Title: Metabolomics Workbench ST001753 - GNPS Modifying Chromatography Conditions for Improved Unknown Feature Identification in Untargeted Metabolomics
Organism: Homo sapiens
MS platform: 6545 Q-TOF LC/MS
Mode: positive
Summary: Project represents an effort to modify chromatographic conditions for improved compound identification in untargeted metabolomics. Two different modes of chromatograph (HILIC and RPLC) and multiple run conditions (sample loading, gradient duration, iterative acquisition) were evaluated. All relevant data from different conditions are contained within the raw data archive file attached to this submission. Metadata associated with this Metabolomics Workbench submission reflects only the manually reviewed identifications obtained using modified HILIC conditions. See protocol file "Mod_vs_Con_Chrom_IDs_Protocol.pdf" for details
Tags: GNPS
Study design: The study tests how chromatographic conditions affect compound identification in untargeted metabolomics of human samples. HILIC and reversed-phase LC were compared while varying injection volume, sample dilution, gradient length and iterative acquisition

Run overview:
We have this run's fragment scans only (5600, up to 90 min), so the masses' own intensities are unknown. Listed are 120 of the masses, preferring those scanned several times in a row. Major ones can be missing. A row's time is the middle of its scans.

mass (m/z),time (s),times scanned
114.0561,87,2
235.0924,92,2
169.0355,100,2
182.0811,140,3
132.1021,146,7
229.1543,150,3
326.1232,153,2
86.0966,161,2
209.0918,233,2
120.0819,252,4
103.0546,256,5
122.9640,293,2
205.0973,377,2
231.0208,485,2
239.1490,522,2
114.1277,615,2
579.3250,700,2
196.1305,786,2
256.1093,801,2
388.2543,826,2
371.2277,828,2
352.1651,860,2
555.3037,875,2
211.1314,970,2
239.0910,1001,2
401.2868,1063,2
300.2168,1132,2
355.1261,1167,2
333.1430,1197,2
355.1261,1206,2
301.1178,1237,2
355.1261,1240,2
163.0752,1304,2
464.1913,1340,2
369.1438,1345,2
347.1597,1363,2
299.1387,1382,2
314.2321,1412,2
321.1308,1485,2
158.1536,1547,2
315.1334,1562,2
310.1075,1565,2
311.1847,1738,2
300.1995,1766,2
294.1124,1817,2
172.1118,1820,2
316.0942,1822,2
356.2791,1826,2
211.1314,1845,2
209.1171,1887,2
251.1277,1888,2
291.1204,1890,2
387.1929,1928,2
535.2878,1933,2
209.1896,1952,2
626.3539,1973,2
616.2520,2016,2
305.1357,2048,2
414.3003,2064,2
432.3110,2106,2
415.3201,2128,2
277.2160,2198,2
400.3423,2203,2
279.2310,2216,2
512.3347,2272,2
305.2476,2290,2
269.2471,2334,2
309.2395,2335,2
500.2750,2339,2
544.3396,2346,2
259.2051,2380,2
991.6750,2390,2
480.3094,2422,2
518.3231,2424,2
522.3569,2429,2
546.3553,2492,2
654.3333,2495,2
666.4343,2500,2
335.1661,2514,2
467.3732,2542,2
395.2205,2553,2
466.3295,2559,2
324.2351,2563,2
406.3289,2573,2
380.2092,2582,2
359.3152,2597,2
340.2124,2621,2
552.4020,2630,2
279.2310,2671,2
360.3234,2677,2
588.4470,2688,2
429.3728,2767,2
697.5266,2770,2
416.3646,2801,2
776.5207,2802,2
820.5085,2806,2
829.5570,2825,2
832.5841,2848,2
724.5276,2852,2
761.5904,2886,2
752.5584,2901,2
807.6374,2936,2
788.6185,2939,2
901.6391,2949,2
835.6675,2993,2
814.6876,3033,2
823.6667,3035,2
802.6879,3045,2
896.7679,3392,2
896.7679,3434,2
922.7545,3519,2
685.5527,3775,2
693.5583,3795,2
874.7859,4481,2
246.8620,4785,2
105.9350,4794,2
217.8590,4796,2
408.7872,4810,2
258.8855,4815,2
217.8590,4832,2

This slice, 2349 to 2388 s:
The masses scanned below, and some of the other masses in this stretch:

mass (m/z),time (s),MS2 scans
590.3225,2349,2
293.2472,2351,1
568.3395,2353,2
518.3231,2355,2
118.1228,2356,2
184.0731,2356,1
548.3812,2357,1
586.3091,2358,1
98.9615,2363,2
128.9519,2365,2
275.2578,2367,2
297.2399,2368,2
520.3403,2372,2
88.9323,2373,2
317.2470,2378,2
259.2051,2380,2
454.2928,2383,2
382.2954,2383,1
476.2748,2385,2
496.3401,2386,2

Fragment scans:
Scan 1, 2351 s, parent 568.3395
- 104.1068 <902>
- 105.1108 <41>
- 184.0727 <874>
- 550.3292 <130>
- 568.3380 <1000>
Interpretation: [M+H]+ of LPC 22:6, C30H50NO7P (rule-based lipid annotation).
Annotated peaks:
  m/z 104.1068 C5H14NO+
  m/z 184.0727 C5H15NO4P+
  m/z 550.3292 C30H49NO6P+
  m/z 568.3380 precursor

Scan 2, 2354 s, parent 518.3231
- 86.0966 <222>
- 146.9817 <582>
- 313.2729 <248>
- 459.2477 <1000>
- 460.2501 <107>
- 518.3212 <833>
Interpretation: A weak lead: LPC 16:0, C24H50NO7P, [M+Na]+.
Annotated peaks:
  m/z 86.0966 C5H12N+
  m/z 146.9817 C2H5NaO4P+
  m/z 313.2729 C19H37O3+
  m/z 459.2477 C21H41NaO7P+
  m/z 518.3212 precursor

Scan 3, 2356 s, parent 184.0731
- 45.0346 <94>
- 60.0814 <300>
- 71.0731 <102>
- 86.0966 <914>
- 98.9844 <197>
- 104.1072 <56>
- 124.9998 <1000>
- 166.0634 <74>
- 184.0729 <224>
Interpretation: Composition C5H15NO4P+; not identified further.
Annotated peaks:
  m/z 45.0346 C2H5O+
  m/z 60.0814 C3H10N+
  m/z 86.0966 C5H12N+
  m/z 98.9844 H4O4P+
  m/z 104.1072 C5H14NO+
  m/z 124.9998 C2H6O4P+
  m/z 166.0634 C5H13NO3P+
  m/z 184.0729 precursor

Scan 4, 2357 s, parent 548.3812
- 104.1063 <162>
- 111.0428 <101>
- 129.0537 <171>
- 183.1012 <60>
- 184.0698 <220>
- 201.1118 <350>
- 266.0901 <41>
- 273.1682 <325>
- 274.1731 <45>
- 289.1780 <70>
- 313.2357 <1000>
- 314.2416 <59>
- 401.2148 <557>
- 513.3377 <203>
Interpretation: Likely formula C28H50O9 ([M+NH4]+, ion C28H54NO9+). Class: Fatty Acyls.
Annotated peaks:
  m/z 111.0428 C6H7O2+
  m/z 129.0537 C6H9O3+
  m/z 183.1012 C10H15O3+
  m/z 201.1118 C10H17O4+
  m/z 273.1682 C14H25O5+
  m/z 289.1780 C18H25O3+
  m/z 313.2357 C18H33O4+
  m/z 513.3377 C28H49O8+

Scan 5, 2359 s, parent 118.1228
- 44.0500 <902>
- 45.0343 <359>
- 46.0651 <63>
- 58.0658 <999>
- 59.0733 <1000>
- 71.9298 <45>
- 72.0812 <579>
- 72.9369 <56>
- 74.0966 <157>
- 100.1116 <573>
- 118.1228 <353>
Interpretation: Likely N,N-Diethylethanolamine, CCN(CC)CCO (C6H15NO, [M+H]+). Class: Organonitrogen compounds.
Annotated peaks:
  m/z 44.0500 C2H6N+
  m/z 45.0343 C2H5O+
  m/z 46.0651 C2H8N+
  m/z 58.0658 C3H8N+
  m/z 72.0812 C4H10N+
  m/z 74.0966 C4H12N+
  m/z 100.1116 C6H14N+
  m/z 118.1228 precursor
Ranked candidates for C6H15NO [M+H]+:
  N,N-Diethylethanolamine, CCN(CC)CCO, p=0.80
  none of these, p=0.20

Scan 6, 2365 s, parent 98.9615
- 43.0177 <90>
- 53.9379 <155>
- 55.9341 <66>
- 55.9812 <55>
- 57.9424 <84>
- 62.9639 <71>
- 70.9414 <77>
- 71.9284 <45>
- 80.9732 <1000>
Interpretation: Likely inorganic or metal-containing ion.

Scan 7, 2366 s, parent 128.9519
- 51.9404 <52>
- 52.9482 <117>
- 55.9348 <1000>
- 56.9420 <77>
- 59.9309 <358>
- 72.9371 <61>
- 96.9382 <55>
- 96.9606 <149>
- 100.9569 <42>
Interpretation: Likely inorganic or metal-containing ion.

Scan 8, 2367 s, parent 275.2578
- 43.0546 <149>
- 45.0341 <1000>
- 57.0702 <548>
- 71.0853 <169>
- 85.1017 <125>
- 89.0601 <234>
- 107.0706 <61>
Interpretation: Likely 2-(2-dodecoxyethoxy)ethanol, CCCCCCCCCCCCOCCOCCO or a close isomer (C16H34O3, [M+H]+). Class: Organooxygen compounds.
Annotated peaks:
  m/z 43.0546 C3H7+
  m/z 45.0341 C2H5O+
  m/z 57.0702 C4H9+
  m/z 71.0853 C5H11+
  m/z 85.1017 C6H13+
  m/z 107.0706 C4H11O3+

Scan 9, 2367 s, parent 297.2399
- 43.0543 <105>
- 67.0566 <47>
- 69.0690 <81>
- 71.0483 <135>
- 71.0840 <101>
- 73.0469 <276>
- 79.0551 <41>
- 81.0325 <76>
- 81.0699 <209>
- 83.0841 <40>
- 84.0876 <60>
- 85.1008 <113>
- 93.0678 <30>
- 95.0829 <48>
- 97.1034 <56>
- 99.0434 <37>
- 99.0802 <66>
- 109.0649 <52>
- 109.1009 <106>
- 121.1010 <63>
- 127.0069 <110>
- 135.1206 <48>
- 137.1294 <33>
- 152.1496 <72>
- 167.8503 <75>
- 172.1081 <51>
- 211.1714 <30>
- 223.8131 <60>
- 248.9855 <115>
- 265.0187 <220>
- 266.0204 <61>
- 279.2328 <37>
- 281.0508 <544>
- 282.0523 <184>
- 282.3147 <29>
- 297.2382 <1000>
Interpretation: Elutes with scan 8, and together they fit one molecule, C16H34O3, as [M+H]+ there and [M+Na]+ here. So this ion is probably C16H34NaO3+.

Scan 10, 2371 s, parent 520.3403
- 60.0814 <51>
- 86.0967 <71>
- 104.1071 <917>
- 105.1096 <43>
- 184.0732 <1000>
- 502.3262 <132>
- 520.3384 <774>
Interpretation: [M+H]+ of LPC 18:2, C26H50NO7P (rule-based lipid annotation).
Annotated peaks:
  m/z 60.0814 C3H10N+
  m/z 86.0967 C5H12N+
  m/z 104.1071 C5H14NO+
  m/z 184.0732 C5H15NO4P+
  m/z 502.3262 C26H49NO6P+
  m/z 520.3384 precursor

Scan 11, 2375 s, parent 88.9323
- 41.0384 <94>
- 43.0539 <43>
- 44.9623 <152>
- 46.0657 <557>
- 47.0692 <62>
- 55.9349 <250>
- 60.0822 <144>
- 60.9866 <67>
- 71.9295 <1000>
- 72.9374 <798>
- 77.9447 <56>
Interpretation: Likely inorganic or metal-containing ion.

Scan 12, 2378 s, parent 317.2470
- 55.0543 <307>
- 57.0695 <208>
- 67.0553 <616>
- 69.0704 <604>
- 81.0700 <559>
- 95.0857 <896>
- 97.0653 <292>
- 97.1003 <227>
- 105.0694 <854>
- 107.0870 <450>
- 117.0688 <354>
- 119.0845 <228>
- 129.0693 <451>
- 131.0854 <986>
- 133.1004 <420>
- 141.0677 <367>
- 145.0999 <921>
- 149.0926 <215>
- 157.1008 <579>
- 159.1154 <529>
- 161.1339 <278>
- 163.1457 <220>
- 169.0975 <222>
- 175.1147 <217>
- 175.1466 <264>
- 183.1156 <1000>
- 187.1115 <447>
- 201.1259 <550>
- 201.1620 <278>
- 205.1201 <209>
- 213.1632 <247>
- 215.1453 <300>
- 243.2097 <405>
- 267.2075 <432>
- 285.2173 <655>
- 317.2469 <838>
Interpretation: Likely formula C21H32O2 ([M+H]+, ion C21H33O2+). Class: Fatty Acyls.
Annotated peaks:
  m/z 55.0543 C4H7+
  m/z 57.0695 C4H9+
  m/z 67.0553 C5H7+
  m/z 69.0704 C5H9+
  m/z 81.0700 C6H9+
  m/z 95.0857 C7H11+
  m/z 97.0653 C6H9O+
  m/z 97.1003 C7H13+
  m/z 105.0694 C8H9+
  m/z 117.0688 C9H9+
  m/z 119.0845 C9H11+
  m/z 129.0693 C10H9+
  m/z 131.0854 C10H11+
  m/z 133.1004 C10H13+
  m/z 145.0999 C11H13+
  m/z 157.1008 C12H13+
  m/z 159.1154 C12H15+
  m/z 175.1466 C13H19+
  m/z 187.1115 C13H15O+
  m/z 201.1259 C14H17O+
  m/z 201.1620 C15H21+
  m/z 213.1632 C16H21+
  m/z 243.2097 C18H27+
  m/z 317.2469 precursor

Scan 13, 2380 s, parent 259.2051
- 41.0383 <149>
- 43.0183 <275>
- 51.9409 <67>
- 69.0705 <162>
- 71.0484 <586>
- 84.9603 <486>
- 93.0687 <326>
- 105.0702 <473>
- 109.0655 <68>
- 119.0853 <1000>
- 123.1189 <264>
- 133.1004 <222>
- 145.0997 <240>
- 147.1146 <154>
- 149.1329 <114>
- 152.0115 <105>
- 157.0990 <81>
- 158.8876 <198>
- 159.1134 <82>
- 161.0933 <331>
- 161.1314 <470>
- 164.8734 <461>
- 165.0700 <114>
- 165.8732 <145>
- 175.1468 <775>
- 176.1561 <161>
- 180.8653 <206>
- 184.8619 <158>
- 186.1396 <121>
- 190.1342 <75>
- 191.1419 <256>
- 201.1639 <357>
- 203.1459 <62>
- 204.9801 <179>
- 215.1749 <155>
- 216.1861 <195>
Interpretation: Best ion formula, uncertain: C18H27O+.
Annotated peaks:
  m/z 41.0383 C3H5+
  m/z 43.0183 C2H3O+
  m/z 69.0705 C5H9+
  m/z 71.0484 C4H7O+
  m/z 93.0687 C7H9+
  m/z 105.0702 C8H9+
  m/z 109.0655 C7H9O+
  m/z 119.0853 C9H11+
  m/z 133.1004 C10H13+
  m/z 145.0997 C11H13+
  m/z 149.1329 C11H17+
  m/z 161.1314 C12H17+
  m/z 175.1468 C13H19+
  m/z 191.1419 C13H19O+
  m/z 201.1639 C15H21+

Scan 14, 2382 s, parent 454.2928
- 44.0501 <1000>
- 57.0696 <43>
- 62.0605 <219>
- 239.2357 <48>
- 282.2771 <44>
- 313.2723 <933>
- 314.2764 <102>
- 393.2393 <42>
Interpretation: Lipid: LPE 16:0 (C21H44NO7P, [M+H]+).
Annotated peaks:
  m/z 44.0501 C2H6N+
  m/z 57.0696 C4H9+
  m/z 62.0605 C2H8NO+
  m/z 239.2357 C16H31O+
  m/z 282.2771 C18H36NO+
  m/z 313.2723 C19H37O3+
  m/z 393.2393 C19H38O6P+

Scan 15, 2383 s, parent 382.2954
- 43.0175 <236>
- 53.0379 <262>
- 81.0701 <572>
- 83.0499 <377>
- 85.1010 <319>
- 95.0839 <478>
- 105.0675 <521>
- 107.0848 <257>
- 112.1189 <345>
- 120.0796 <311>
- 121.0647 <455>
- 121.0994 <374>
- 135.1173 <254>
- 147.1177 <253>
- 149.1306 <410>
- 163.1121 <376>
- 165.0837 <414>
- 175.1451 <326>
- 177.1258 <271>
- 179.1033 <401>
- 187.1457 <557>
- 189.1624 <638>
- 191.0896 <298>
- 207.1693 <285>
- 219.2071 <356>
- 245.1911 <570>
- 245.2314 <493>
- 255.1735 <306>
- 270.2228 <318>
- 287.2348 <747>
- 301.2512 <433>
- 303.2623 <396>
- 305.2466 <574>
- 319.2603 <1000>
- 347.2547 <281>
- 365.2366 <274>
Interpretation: Best ion formula, uncertain: C22H40NO4+. Much of the strong signal is not assigned to this ion.

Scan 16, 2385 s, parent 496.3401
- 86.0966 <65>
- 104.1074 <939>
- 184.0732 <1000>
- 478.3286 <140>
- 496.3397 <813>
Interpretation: [M+H]+ of LPC 16:0, C24H50NO7P (rule-based lipid annotation).
Annotated peaks:
  m/z 86.0966 C5H12N+
  m/z 104.1074 C5H14NO+
  m/z 184.0732 C5H15NO4P+
  m/z 478.3286 C24H49NO6P+
  m/z 496.3397 precursor

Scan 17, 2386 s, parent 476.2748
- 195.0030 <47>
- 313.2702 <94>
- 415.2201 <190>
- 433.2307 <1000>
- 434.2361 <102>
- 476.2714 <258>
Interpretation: Appears at about the same time as scan 14, and the two masses fit one molecule, C21H44NO7P, as [M+H]+ there and [M+Na]+ here. LPE 16:0, C21H44NO7P, [M+Na]+ (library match). (lysophosphatidylethanolamine).
Annotated peaks:
  m/z 195.0030 C3H9NaO6P+
  m/z 415.2201 C19H37NaO6P+
  m/z 433.2307 C19H39NaO7P+
  m/z 476.2714 precursor

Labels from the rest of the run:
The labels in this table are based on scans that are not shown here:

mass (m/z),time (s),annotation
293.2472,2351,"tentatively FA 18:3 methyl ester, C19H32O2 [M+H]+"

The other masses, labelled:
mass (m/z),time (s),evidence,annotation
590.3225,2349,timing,probably [M+Na]+ of the molecule that gives 568.3395 (LPC 22:6)
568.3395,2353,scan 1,"LPC 22:6, C30H50NO7P [M+H]+"
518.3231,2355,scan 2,"tentatively LPC 16:0, C24H50NO7P [M+Na]+"
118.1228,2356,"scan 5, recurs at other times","likely N,N-Diethylethanolamine, C6H15NO [M+H]+, usually a lab contaminant (perhaps background, or a peak's tail)"
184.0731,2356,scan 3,C5H15NO4P+
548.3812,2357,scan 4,probably C28H50O9 [M+NH4]+
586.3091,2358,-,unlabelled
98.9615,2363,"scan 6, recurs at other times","probably an inorganic or metal-containing ion (perhaps background, or a peak's tail)"
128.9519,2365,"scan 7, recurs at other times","probably an inorganic or metal-containing ion (perhaps background, or a peak's tail)"
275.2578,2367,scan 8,"likely 2-(2-dodecoxyethoxy)ethanol or an isomer, C16H34O3 [M+H]+, usually a lab contaminant"
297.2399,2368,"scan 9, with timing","probably [M+Na]+ of the molecule that gives 275.2578 (likely 2-(2-dodecoxyethoxy)ethanol or an isomer), usually a lab contaminant"
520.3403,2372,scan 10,"LPC 18:2, C26H50NO7P [M+H]+"
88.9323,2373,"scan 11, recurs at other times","probably an inorganic or metal-containing ion (perhaps background, or a peak's tail)"
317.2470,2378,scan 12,probably C21H32O2 [M+H]+
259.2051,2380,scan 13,tentatively C18H27O+
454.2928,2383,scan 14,"LPE 16:0, C21H44NO7P [M+H]+"
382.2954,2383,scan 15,tentatively C22H40NO4+ (the spectrum may be mixed)
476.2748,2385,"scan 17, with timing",probably [M+Na]+ of the molecule that gives 454.2928 (LPE 16:0)
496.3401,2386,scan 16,"LPC 16:0, C24H50NO7P [M+H]+"

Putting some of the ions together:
- At 2353 s, 2 masses probably come from one molecule, LPC 22:6 (C30H50NO7P): 568.3395 [M+H]+ and 590.3225 [M+Na]+.
- At 2367 s, 2 masses probably come from one molecule, likely 2-(2-dodecoxyethoxy)ethanol or an isomer (C16H34O3), usually a lab contaminant: 275.2578 [M+H]+ and 297.2399 [M+Na]+.
- At 2383 s, 2 masses probably come from one molecule, LPE 16:0 (C21H44NO7P): 454.2928 [M+H]+ and 476.2748 [M+Na]+.